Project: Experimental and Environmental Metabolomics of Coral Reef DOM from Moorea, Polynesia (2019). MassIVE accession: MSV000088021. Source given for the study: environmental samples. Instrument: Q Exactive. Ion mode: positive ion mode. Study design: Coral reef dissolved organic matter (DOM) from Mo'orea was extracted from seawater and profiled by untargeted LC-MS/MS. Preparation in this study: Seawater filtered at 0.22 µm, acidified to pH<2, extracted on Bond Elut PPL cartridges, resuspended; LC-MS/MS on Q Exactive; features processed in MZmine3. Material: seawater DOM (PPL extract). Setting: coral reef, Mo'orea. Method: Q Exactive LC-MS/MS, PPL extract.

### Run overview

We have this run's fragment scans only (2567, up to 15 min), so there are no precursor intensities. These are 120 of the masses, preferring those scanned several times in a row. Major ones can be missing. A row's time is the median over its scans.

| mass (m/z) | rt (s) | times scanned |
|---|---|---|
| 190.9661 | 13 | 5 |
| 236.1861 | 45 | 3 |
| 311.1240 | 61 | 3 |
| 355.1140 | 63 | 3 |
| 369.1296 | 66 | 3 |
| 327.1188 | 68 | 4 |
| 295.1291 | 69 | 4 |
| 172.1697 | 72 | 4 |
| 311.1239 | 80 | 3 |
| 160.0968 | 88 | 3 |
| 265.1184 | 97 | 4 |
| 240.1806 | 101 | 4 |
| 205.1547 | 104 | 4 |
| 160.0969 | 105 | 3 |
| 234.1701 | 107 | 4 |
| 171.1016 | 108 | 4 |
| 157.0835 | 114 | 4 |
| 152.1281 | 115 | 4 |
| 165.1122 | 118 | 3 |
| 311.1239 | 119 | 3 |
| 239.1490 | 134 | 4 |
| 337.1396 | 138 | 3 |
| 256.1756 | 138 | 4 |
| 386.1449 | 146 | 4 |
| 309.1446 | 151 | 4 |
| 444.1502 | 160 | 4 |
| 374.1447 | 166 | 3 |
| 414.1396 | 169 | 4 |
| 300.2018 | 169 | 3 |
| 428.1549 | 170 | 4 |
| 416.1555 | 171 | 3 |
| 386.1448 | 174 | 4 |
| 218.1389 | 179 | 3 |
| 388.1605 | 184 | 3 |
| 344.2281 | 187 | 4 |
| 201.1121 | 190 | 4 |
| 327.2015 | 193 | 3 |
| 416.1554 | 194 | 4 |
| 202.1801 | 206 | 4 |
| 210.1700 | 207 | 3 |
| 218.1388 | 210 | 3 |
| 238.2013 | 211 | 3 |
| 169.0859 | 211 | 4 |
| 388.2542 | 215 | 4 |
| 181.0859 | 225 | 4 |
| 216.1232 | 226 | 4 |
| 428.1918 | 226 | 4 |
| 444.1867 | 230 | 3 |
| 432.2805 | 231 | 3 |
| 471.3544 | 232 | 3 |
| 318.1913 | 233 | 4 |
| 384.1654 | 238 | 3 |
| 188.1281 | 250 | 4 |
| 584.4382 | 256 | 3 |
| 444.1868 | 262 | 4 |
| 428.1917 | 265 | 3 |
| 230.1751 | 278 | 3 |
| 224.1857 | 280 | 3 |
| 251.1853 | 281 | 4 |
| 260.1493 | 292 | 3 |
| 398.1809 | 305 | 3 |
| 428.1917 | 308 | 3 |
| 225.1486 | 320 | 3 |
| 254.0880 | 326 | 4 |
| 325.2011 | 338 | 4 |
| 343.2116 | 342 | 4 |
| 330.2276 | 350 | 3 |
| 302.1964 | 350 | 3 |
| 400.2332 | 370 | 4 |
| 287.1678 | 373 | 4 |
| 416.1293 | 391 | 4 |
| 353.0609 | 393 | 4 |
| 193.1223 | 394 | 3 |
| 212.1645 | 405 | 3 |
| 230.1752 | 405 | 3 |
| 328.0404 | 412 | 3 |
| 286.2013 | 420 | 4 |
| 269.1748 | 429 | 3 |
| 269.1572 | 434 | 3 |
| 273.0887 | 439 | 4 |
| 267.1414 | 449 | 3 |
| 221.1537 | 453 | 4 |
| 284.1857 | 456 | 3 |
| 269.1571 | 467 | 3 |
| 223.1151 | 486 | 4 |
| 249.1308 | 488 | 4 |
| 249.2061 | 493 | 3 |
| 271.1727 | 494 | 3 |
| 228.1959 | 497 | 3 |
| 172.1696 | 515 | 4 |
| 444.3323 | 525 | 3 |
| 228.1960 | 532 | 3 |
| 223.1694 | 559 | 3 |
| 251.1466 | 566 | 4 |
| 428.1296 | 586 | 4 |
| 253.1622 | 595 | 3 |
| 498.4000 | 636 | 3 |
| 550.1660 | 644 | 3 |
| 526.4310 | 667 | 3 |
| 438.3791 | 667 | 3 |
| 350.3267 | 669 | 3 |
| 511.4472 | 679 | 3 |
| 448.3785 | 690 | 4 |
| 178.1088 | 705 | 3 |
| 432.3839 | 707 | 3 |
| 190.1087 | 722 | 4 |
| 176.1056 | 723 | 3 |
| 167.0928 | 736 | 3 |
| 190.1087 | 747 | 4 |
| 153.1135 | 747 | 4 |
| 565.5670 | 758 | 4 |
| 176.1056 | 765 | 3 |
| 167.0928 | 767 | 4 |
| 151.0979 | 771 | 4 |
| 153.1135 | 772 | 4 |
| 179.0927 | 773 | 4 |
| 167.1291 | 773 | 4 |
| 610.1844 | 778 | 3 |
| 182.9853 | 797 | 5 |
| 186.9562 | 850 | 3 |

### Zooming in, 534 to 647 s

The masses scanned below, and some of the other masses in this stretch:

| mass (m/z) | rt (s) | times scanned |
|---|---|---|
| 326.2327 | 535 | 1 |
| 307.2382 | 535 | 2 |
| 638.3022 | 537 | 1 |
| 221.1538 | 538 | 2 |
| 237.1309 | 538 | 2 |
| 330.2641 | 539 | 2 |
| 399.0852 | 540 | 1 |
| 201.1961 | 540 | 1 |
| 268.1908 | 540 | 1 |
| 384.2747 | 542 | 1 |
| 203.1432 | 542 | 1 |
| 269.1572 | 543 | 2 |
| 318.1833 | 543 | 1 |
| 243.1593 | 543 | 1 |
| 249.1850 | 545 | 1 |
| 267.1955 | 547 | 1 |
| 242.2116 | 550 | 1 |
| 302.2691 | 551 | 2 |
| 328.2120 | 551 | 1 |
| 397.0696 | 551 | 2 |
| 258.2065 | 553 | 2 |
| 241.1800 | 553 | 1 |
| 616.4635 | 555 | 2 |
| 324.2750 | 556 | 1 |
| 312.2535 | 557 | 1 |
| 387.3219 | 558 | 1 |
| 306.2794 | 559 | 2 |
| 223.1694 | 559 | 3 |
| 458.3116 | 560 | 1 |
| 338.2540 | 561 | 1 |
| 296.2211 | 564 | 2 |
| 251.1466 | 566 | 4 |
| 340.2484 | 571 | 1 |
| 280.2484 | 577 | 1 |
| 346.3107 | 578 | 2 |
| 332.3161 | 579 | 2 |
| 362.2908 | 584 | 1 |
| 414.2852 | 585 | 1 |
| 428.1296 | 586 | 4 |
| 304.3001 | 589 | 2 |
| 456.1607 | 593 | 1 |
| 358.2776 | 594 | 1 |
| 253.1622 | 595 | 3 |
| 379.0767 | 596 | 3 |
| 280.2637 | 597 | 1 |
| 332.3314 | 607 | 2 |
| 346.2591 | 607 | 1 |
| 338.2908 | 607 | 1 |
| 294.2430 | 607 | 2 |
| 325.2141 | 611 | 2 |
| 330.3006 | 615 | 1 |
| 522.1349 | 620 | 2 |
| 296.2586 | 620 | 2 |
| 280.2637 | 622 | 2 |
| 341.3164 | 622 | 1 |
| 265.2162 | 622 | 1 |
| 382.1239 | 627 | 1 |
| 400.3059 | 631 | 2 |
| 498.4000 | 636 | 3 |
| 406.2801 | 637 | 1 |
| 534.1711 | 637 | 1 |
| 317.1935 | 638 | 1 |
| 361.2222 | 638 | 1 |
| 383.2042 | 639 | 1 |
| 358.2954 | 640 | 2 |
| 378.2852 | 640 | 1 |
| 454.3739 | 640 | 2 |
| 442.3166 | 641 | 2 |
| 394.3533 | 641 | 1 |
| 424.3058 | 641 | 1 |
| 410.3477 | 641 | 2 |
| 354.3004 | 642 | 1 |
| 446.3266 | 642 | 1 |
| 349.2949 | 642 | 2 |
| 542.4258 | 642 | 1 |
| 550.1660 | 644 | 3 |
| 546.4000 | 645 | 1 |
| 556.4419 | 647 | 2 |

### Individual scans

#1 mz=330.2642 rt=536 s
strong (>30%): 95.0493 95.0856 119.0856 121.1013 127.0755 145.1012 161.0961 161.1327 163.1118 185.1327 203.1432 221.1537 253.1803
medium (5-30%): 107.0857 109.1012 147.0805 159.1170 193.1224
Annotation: Ion C18H36NO4+, likely [M+NH4]+ of C18H32O4; structure open. This scan alone may not settle the call. Confidence 0.84.
Fragment ions: 95.0493: C6H7O+; 95.0856: C7H11+; 107.0857: C8H11+; 109.1012: C8H13+; 119.0856: C9H11+; 127.0755: C7H11O2+; 145.1012: C11H13+; 147.0805: C10H11O+; 159.1170: C12H15+; 161.0961: C11H13O+; 161.1327: C12H17+; 163.1118: C11H15O+; 253.1803: C15H25O3+

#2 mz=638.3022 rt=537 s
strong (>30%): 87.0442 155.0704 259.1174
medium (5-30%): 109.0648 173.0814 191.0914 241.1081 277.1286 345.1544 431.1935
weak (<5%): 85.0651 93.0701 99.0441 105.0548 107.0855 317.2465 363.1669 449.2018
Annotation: Likely CC(O)CC(=O)OC(C)CC(=O)OC(C)CC(=O)OC(C)CC(=O)OC(C)CC(=O)OC(C)CC(=O)OC(C)CC(=O)O (C28H44O15, [M+NH4]+). Confidence 0.73. Class: Carboxylic acids and derivatives.
Fragment ions: 87.0442: C4H7O2+; 105.0548: C4H9O3+; 109.0648: C7H9O+; 155.0704: C8H11O3+; 173.0814: C8H13O4+; 191.0914: C8H15O5+; 241.1081: C12H17O5+; 259.1174: C12H19O6+; 277.1286: C12H21O7+; 345.1544: C16H25O8+
Chance of each structure for C28H44O15 [M+NH4]+: CC(O)CC(=O)OC(C)CC(=O)OC(C)CC(=O)OC(C)CC(=O)OC(C)CC(=O)OC(C)CC(=O)OC(C)CC(=O)O: 73%; not listed: 27%

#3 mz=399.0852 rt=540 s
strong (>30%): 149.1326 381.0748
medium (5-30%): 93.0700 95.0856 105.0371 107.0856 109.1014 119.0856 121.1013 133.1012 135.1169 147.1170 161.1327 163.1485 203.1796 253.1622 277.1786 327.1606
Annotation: Neutral losses: H2O to 381.0748. Low-mass fragments fit 163.1485 C12H19+, 161.1327 C12H17+, 149.1326 C11H17+, 147.1170 C11H15+, 135.1169 C10H15+, 133.1012 C10H13+, 119.0856 C9H11+, 109.1014 C8H13+, 107.0856 C8H11+, 95.0856 C7H11+, 93.0700 C7H9+. Tentative formulas, best first: C16H19N2O8S+ 0.25. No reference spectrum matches.

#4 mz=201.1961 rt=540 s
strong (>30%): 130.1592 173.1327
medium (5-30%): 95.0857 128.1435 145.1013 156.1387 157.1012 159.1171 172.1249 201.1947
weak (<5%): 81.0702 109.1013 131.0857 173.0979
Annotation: Ion C11H25N2O+, likely [M+H]+ of C11H24N2O; structure open.

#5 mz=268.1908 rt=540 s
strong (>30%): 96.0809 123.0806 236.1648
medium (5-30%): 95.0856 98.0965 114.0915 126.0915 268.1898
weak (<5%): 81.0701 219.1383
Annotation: Composition C15H26NO3+; not identified further. Confidence 1.00.
Fragment ions: 95.0856: C7H11+; 96.0809: C6H10N+; 98.0965: C6H12N+; 114.0915: C6H12NO+; 126.0915: C7H12NO+; 236.1648: C14H22NO2+; 268.1898: C15H26NO3+ precursor

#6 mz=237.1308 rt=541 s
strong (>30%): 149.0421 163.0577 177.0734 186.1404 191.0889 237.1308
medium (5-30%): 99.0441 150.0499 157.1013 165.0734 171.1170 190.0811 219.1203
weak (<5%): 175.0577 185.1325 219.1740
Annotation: Composition C14H21OS+; not identified further. Confidence 0.99.
Fragment ions: 149.0421: C9H9S+; 150.0499: C9H10S+•; 157.1013: C12H13+; 163.0577: C10H11S+; 165.0734: C10H13S+; 171.1170: C13H15+; 175.0577: C11H11S+; 177.0734: C11H13S+; 185.1325: C14H17+; 186.1404: C14H18+•; 190.0811: C12H14S+•; 191.0889: C12H15S+; 219.1203: C14H19S+; 237.1308: C14H21OS+ precursor

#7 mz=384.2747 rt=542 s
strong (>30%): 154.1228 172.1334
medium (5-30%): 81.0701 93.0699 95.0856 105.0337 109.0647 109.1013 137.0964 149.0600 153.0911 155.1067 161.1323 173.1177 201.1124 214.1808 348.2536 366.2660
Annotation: Ion C21H38NO5+, likely [M+H]+ of C21H37NO5; structure open. Confidence 0.92.
Fragment ions: 81.0701: C6H9+; 93.0699: C7H9+; 95.0856: C7H11+; 105.0337: C7H5O+; 109.0647: C7H9O+; 109.1013: C8H13+; 137.0964: C9H13O+; 149.0600: C9H9O2+; 153.0911: C9H13O2+; 154.1228: C9H16NO+; 155.1067: C9H15O2+; 161.1323: C12H17+; 172.1334: C9H18NO2+; 173.1177: C9H17O3+; 201.1124: C10H17O4+; 214.1808: C12H24NO2+; 348.2536: C21H34NO3+
Chance of each structure for C21H37NO5 [M+H]+: O=C(O)CCCCCCCCCCC(=O)NCC1(CC(=O)O)CCCCC1 (in silico): 19%; not listed: 81%

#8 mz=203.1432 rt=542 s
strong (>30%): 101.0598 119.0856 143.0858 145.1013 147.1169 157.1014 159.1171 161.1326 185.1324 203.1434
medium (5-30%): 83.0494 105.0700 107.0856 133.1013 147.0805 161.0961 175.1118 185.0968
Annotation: Composition C14H19O+; not identified further. Confidence 1.00.
Fragment ions: 83.0494: C5H7O+; 105.0700: C8H9+; 107.0856: C8H11+; 119.0856: C9H11+; 133.1013: C10H13+; 143.0858: C11H11+; 145.1013: C11H13+; 147.0805: C10H11O+; 147.1169: C11H15+; 157.1014: C12H13+; 159.1171: C12H15+; 161.0961: C11H13O+; 161.1326: C12H17+; 175.1118: C12H15O+; 185.1324: C14H17+; 203.1434: C14H19O+ precursor

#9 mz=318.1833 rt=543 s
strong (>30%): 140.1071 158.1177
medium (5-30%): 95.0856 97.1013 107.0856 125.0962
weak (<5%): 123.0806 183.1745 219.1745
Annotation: Low-mass fragments fit 158.1177 C8H16NO2+, 140.1071 C8H14NO+, 125.0962 C8H13O+, 107.0856 C8H11+, 97.1013 C7H13+, 95.0856 C7H11+. Tentative formulas, best first: C16H29ClNO3+ 0.14. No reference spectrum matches.

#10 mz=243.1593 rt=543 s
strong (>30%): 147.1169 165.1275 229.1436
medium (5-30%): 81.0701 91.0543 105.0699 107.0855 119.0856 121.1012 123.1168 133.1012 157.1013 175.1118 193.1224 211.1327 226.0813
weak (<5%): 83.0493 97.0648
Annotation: A weak lead: FA 12:2;O2 methyl ester, C13H22O4, [M+H]+. Confidence 0.55.
Fragment ions: 81.0701: C6H9+; 83.0493: C5H7O+; 91.0543: C7H7+; 97.0648: C6H9O+; 105.0699: C8H9+; 107.0855: C8H11+; 119.0856: C9H11+; 123.1168: C9H15+; 133.1012: C10H13+; 147.1169: C11H15+; 157.1013: C12H13+; 165.1275: C11H17O+; 175.1118: C12H15O+; 193.1224: C12H17O2+; 211.1327: C12H19O3+; 229.1436: C12H21O4+

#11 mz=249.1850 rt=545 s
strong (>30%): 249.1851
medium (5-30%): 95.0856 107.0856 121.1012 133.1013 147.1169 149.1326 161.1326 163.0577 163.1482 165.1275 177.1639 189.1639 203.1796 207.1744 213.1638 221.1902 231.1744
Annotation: Composition C16H25O2+; not identified further. Confidence 1.00.
Fragment ions: 95.0856: C7H11+; 107.0856: C8H11+; 133.1013: C10H13+; 147.1169: C11H15+; 149.1326: C11H17+; 161.1326: C12H17+; 163.1482: C12H19+; 165.1275: C11H17O+; 177.1639: C13H21+; 189.1639: C14H21+; 203.1796: C15H23+; 207.1744: C14H23O+; 213.1638: C16H21+; 221.1902: C15H25O+; 231.1744: C16H23O+; 249.1851: C16H25O2+ precursor

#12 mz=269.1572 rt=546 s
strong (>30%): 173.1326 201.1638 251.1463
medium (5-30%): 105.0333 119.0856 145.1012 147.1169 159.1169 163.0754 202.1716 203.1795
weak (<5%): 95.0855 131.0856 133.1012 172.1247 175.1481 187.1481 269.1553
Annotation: Tentative composition C15H25O2S+. Confidence 0.88.
Fragment ions: 95.0855: C7H11+; 105.0333: C7H5O+; 119.0856: C9H11+; 131.0856: C10H11+; 145.1012: C11H13+; 147.1169: C11H15+; 159.1169: C12H15+; 163.0754: C10H11O2+; 173.1326: C13H17+; 175.1481: C13H19+; 201.1638: C15H21+; 202.1716: C15H22+•; 203.1795: C15H23+; 251.1463: C15H23OS+; 269.1553: C15H25O2S+ precursor

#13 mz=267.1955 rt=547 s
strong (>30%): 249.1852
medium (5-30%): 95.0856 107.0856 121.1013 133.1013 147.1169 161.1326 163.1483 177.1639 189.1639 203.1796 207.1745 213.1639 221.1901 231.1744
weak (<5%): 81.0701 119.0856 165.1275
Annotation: Ion C16H27O3+, likely [M+H]+ of C16H26O3; structure open. Confidence 0.96.
Fragment ions: 81.0701: C6H9+; 95.0856: C7H11+; 107.0856: C8H11+; 119.0856: C9H11+; 133.1013: C10H13+; 147.1169: C11H15+; 161.1326: C12H17+; 163.1483: C12H19+; 165.1275: C11H17O+; 177.1639: C13H21+; 189.1639: C14H21+; 203.1796: C15H23+; 207.1745: C14H23O+; 213.1639: C16H21+; 221.1901: C15H25O+; 231.1744: C16H23O+; 249.1852: C16H25O2+

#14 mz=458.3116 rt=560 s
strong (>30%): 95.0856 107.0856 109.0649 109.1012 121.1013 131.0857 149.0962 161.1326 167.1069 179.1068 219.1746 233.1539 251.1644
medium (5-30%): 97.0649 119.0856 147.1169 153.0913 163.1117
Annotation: Ion C24H44NO7+, likely [M+NH4]+ of C24H40O7; structure open. Confidence 0.84.
Fragment ions: 95.0856: C7H11+; 97.0649: C6H9O+; 107.0856: C8H11+; 109.0649: C7H9O+; 109.1012: C8H13+; 119.0856: C9H11+; 131.0857: C10H11+; 147.1169: C11H15+; 149.0962: C10H13O+; 153.0913: C9H13O2+; 161.1326: C12H17+; 163.1117: C11H15O+; 167.1069: C10H15O2+; 179.1068: C11H15O2+; 219.1746: C15H23O+; 233.1539: C15H21O2+; 251.1644: C15H23O3+

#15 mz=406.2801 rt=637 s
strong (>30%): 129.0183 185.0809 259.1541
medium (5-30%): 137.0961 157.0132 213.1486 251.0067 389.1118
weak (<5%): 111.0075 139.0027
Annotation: [M+NH4]+ of C20H36O7; a weak lead is CCCCCCOC(=O)C(O)(CC(=O)OCCCC)CC(=O)OCCCC or something close to it. Confidence 0.53. Class: Carboxylic acids and derivatives.
Fragment ions: 129.0183: C5H5O4+; 137.0961: C9H13O+; 157.0132: C6H5O5+; 185.0809: C9H13O4+; 213.1486: C12H21O3+; 259.1541: C13H23O5+
Chance of each structure for C20H36O7 [M+NH4]+: CCCCCCOC(=O)C(O)(CC(=O)OCCCC)CC(=O)OCCCC: 25%; CCCCCCOC(=O)CC(O)(CC(=O)OCCCC)C(=O)OCCCC (in silico): 10%; not listed: 65%

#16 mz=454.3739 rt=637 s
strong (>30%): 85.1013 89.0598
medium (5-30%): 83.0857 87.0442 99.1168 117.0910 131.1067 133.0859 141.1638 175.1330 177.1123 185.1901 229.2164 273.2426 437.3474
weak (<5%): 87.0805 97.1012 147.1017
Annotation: [M+NH4]+ of C23H48O7; a weak lead is CCCCCCCCCCCOCCOCCOCCOCCOCCOCCO or something close to it. Confidence 0.51. Class: Organooxygen compounds.
Fragment ions: 83.0857: C6H11+; 85.1013: C6H13+; 87.0442: C4H7O2+; 89.0598: C4H9O2+; 99.1168: C7H15+; 117.0910: C6H13O2+; 131.1067: C7H15O2+; 133.0859: C6H13O3+; 141.1638: C10H21+; 147.1017: C7H15O3+; 175.1330: C9H19O3+; 177.1123: C8H17O4+; 185.1901: C12H25O+; 229.2164: C14H29O2+; 437.3474: C23H49O7+

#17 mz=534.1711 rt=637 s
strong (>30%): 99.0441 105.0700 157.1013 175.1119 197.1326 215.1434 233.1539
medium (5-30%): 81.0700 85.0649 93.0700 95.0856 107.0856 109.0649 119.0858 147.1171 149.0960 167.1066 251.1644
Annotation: Low-mass fragments fit 157.1013 C12H13+, 149.0960 C10H13O+, 147.1171 C11H15+, 119.0858 C9H11+, 109.0649 C7H9O+, 107.0856 C8H11+, 105.0700 C8H9+, 99.0441 C5H7O2+, 95.0856 C7H11+, 93.0700 C7H9+, 85.0649 C5H9O+, 81.0700 C6H9+. Tentative formulas, best first: C36H24NO4+ 0.31. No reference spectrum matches.

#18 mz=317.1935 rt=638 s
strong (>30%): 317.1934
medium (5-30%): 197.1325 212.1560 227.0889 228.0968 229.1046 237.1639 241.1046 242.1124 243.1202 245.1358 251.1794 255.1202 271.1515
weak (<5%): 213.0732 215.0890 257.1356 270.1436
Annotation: Neutral losses: C2H6O to 271.1515. Tentative formulas, best first: C20H29OS+ 0.85. Assuming C20H29OS+: fragment formulas: 271.1515 C18H23S+, 257.1356 C17H21S+, 255.1202 C17H19S+, 251.1794 C19H23+, 245.1358 C16H21S+, 243.1202 C16H19S+, 237.1639 C18H21+, 229.1046 C15H17S+, 215.0890 C14H15S+, 197.1325 C15H17+. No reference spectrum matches.

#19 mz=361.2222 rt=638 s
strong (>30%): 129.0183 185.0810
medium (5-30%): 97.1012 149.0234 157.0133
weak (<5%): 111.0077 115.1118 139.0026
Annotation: [M+H]+ of C18H32O7: Tributyl citrate, CCCCOC(=O)CC(O)(CC(=O)OCCCC)C(=O)OCCCC, or an isomer much like it. Confidence 0.96. Class: Carboxylic acids and derivatives.
Fragment ions: 97.1012: C7H13+; 111.0077: C5H3O3+; 129.0183: C5H5O4+; 149.0234: C8H5O3+; 157.0133: C6H5O5+; 185.0810: C9H13O4+
Chance of each structure for C18H32O7 [M+H]+: Tributyl citrate, CCCCOC(=O)CC(O)(CC(=O)OCCCC)C(=O)OCCCC: 28%; tris(2-methylpropyl) 2-hydroxypropane-1,2,3-tricarboxylate, CC(C)COC(=O)CC(O)(CC(=O)OCC(C)C)C(=O)OCC(C)C: 4%; not listed: 68%

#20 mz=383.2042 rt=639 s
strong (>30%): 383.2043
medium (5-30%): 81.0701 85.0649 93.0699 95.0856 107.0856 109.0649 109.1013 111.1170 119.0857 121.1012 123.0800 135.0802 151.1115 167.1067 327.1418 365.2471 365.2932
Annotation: Elutes with scan 19, and the two masses fit one molecule, C18H32O7, as [M+H]+ there and [M+Na]+ here. [M+Na]+ of C18H32O7; a weak lead is Tributyl citrate, CCCCOC(=O)CC(O)(CC(=O)OCCCC)C(=O)OCCCC or something close to it. This scan alone may not settle the call. Confidence 0.52.
Fragment ions: 81.0701: C6H9+; 85.0649: C5H9O+; 93.0699: C7H9+; 95.0856: C7H11+; 107.0856: C8H11+; 109.0649: C7H9O+; 109.1013: C8H13+; 111.1170: C8H15+; 119.0857: C9H11+; 135.0802: C9H11O+; 151.1115: C10H15O+; 167.1067: C10H15O2+; 327.1418: C14H24NaO7+; 383.2043: C18H32NaO7+ precursor
Chance of each structure for C18H32O7 [M+Na]+: Tributyl citrate, CCCCOC(=O)CC(O)(CC(=O)OCCCC)C(=O)OCCCC: 10%; not listed: 90%

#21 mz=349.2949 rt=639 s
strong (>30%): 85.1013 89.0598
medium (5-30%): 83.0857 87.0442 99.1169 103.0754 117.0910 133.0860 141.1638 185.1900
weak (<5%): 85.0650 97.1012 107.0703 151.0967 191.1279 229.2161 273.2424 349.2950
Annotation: Ion C19H41O5+, likely [M+H]+ of C19H40O5; structure open. Confidence 1.00.
Fragment ions: 83.0857: C6H11+; 85.0650: C5H9O+; 85.1013: C6H13+; 87.0442: C4H7O2+; 97.1012: C7H13+; 99.1169: C7H15+; 103.0754: C5H11O2+; 117.0910: C6H13O2+; 141.1638: C10H21+; 185.1900: C12H25O+; 273.2424: C16H33O3+; 349.2950: C19H41O5+ precursor
Chance of each structure for C19H40O5 [M+H]+: CCCCCCCCCCOCCOCCOCCOCC(C)O (in silico): 8%; CCCCCCCCCCOCC(C)OCCOCCOCCO (in silico): 3%; CCCCCCCCCCOCCOCCOCCOCCCO (in silico): 3%; not listed: 86%

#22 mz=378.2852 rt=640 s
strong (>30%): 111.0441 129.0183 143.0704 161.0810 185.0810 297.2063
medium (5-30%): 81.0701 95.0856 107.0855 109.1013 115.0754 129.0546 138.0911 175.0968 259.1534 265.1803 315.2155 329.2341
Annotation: Ion C19H40NO6+, likely [M+NH4]+ of C19H36O6; structure open. Confidence 0.93.
Fragment ions: 81.0701: C6H9+; 95.0856: C7H11+; 107.0855: C8H11+; 109.1013: C8H13+; 111.0441: C6H7O2+; 115.0754: C6H11O2+; 129.0183: C5H5O4+; 129.0546: C6H9O3+; 143.0704: C7H11O3+; 161.0810: C7H13O4+; 175.0968: C8H15O4+; 185.0810: C9H13O4+; 265.1803: C16H25O3+; 297.2063: C17H29O4+

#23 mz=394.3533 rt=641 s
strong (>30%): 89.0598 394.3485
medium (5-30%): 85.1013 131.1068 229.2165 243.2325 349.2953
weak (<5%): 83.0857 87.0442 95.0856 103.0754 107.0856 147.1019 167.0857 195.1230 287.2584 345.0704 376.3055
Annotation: Neutral losses: C2H7N to 349.2953. Low-mass fragments fit 147.1019 C7H15O3+, 131.1068 C7H15O2+, 107.0856 C8H11+, 103.0754 C5H11O2+, 95.0856 C7H11+, 89.0598 C4H9O2+, 87.0442 C4H7O2+, 85.1013 C6H13+, 83.0857 C6H11+. Possible markers: 89.0598 (polyethylene glycol unit). Formula: undetermined. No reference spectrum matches.

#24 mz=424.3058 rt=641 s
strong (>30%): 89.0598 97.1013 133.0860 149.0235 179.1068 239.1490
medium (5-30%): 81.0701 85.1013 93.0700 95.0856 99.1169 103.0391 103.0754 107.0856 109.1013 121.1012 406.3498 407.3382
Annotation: Tentative composition C24H42NO5+. Confidence 0.84.
Fragment ions: 81.0701: C6H9+; 85.1013: C6H13+; 93.0700: C7H9+; 95.0856: C7H11+; 97.1013: C7H13+; 99.1169: C7H15+; 103.0391: C4H7O3+; 103.0754: C5H11O2+; 107.0856: C8H11+; 109.1013: C8H13+; 149.0235: C8H5O3+; 179.1068: C11H15O2+

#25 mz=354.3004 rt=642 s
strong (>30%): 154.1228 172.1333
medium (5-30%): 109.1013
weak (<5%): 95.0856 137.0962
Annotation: [M+H]+ of C21H39NO3; a weak lead is 2-[1-[(dodecanoylamino)methyl]cyclohexyl]acetic acid, CCCCCCCCCCCC(=O)NCC1(CC(=O)O)CCCCC1 or something close to it. Confidence 0.50.
Fragment ions: 109.1013: C8H13+; 137.0962: C9H13O+; 154.1228: C9H16NO+; 172.1333: C9H18NO2+

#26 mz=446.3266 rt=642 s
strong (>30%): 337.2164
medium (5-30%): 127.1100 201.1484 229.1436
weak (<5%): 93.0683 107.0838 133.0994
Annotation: Tentative composition C27H44NO4+. This ion alone may not settle the call. Much of the strong signal is not assigned to this ion.

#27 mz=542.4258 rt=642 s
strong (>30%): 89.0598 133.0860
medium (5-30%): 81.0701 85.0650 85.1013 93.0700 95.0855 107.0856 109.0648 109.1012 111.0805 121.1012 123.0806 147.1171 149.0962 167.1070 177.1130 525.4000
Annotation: Ion C27H60NO9+, likely [M+NH4]+ of C27H56O9; structure open. Confidence 0.91. Class: Organooxygen compounds. This scan alone may not settle the call.
Fragment ions: 81.0701: C6H9+; 85.0650: C5H9O+; 85.1013: C6H13+; 89.0598: C4H9O2+; 93.0700: C7H9+; 95.0855: C7H11+; 107.0856: C8H11+; 109.0648: C7H9O+; 109.1012: C8H13+; 111.0805: C7H11O+; 133.0860: C6H13O3+; 147.1171: C11H15+; 149.0962: C10H13O+; 167.1070: C10H15O2+; 177.1130: C8H17O4+; 525.4000: C27H57O9+

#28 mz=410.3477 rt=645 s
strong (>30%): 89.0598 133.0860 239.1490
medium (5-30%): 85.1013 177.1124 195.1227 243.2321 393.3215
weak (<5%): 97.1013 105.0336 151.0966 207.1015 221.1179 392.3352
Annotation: [M+NH4]+ of C21H44O6; a weak lead is 2-[2-[2-[2-(2-undecoxyethoxy)ethoxy]ethoxy]ethoxy]ethanol, CCCCCCCCCCCOCCOCCOCCOCCOCCO or something close to it. Confidence 0.65. Class: Organooxygen compounds.
Fragment ions: 85.1013: C6H13+; 151.0966: C6H15O4+; 195.1227: C8H19O5+; 239.1490: C10H23O6+; 393.3215: C21H45O6+

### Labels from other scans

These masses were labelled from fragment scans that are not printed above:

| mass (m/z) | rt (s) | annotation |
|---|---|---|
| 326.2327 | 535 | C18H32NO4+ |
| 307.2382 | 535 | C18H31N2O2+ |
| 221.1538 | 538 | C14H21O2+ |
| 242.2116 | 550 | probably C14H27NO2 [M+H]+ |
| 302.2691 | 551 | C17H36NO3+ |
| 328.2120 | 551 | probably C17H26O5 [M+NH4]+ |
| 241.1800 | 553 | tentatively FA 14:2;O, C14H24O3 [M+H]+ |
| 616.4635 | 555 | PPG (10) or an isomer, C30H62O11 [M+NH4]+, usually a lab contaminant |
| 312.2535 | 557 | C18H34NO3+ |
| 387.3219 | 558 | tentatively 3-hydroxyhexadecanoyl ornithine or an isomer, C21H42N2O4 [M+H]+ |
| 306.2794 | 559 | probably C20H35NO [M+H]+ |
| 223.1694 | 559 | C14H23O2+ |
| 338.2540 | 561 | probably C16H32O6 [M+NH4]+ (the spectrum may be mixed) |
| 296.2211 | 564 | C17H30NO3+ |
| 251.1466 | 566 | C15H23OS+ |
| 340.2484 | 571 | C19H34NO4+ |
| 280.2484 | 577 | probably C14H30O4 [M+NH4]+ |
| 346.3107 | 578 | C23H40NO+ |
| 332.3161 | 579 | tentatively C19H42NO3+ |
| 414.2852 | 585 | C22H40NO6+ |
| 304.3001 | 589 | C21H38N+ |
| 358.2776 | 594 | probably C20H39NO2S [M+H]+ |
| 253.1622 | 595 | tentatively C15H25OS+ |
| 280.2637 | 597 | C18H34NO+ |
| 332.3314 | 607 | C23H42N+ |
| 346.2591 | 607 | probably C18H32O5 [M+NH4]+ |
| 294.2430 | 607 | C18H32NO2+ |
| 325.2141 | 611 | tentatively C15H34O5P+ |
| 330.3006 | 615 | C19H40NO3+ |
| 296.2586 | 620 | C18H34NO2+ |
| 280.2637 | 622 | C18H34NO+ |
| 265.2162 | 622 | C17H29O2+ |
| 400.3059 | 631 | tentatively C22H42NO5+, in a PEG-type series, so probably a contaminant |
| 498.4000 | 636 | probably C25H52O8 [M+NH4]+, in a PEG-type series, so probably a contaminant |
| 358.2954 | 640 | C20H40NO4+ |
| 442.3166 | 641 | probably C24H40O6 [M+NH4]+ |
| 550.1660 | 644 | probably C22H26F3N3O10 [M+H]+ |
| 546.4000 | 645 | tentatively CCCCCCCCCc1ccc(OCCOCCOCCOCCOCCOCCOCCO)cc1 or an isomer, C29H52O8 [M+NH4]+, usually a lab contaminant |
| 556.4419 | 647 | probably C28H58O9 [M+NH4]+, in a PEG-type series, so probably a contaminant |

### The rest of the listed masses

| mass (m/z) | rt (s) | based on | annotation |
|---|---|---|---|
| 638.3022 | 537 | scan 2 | likely CC(O)CC(=O)OC(C)CC(=O)OC(C)CC(=O)OC(C)CC(=O)OC(C)CC(=O)OC(C)CC(=O)OC(C)CC(=O)O, C28H44O15 [M+NH4]+, usually a lab contaminant |
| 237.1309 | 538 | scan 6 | C14H21OS+ |
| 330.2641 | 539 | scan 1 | probably C18H32O4 [M+NH4]+ |
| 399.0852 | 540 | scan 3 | no label |
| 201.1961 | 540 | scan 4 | probably C11H24N2O [M+H]+ |
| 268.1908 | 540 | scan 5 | C15H26NO3+ |
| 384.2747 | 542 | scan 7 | probably C21H37NO5 [M+H]+ |
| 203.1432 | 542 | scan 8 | C14H19O+ |
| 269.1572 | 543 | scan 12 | tentatively C15H25O2S+ |
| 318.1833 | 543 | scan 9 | no label |
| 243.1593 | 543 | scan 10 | tentatively FA 12:2;O2 methyl ester, C13H22O4 [M+H]+ |
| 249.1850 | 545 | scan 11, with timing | probably [M+H-H2O]+ of the molecule that gives 267.1955 (C16H26O3) |
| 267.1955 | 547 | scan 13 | probably C16H26O3 [M+H]+ |
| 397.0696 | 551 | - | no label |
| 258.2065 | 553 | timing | probably [M+NH4]+ of the molecule that gives 241.1800 (tentatively FA 14:2;O) |
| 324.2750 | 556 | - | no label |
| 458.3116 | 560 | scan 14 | probably C24H40O7 [M+NH4]+ |
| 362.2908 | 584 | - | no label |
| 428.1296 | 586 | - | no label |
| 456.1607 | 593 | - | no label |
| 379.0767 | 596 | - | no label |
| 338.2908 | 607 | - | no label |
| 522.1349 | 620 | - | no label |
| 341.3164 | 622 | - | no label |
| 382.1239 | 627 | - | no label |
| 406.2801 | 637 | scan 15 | tentatively CCCCCCOC(=O)C(O)(CC(=O)OCCCC)CC(=O)OCCCC or an isomer, C20H36O7 [M+NH4]+, usually a lab contaminant |
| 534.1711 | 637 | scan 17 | no label |
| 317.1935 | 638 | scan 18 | no label |
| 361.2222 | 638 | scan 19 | Tributyl citrate or an isomer, C18H32O7 [M+H]+, usually a lab contaminant |
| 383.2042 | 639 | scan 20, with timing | probably [M+Na]+ of the molecule that gives 361.2222 (Tributyl citrate or an isomer), usually a lab contaminant |
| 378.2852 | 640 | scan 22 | probably C19H36O6 [M+NH4]+ |
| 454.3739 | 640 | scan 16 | tentatively CCCCCCCCCCCOCCOCCOCCOCCOCCOCCO or an isomer, C23H48O7 [M+NH4]+, usually a lab contaminant |
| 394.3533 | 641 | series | probably a PEG-type polymer or detergent, in a series with steps of C2H4O |
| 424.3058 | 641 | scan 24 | tentatively C24H42NO5+ |
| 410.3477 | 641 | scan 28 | tentatively 2-[2-[2-[2-(2-undecoxyethoxy)ethoxy]ethoxy]ethoxy]ethanol or an isomer, C21H44O6 [M+NH4]+, usually a lab contaminant |
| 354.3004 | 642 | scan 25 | tentatively 2-[1-[(dodecanoylamino)methyl]cyclohexyl]acetic acid or an isomer, C21H39NO3 [M+H]+ |
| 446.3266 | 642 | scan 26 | tentatively C27H44NO4+ (the spectrum may be mixed) |
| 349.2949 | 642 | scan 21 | probably C19H40O5 [M+H]+ |
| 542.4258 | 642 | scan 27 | probably C27H56O9 [M+NH4]+, in a PEG-type series, so probably a contaminant |

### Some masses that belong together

- At 547 s, 2 masses probably come from one molecule, C16H26O3: 267.1955 [M+H]+ and 249.1850 [M+H-H2O]+.
- At 553 s, 2 masses probably come from one molecule, tentatively FA 14:2;O (C14H24O3): 241.1800 [M+H]+ and 258.2065 [M+NH4]+.
- At 638 s, 2 masses probably come from one molecule, Tributyl citrate or an isomer (C18H32O7), usually a lab contaminant: 361.2222 [M+H]+ and 383.2042 [M+Na]+.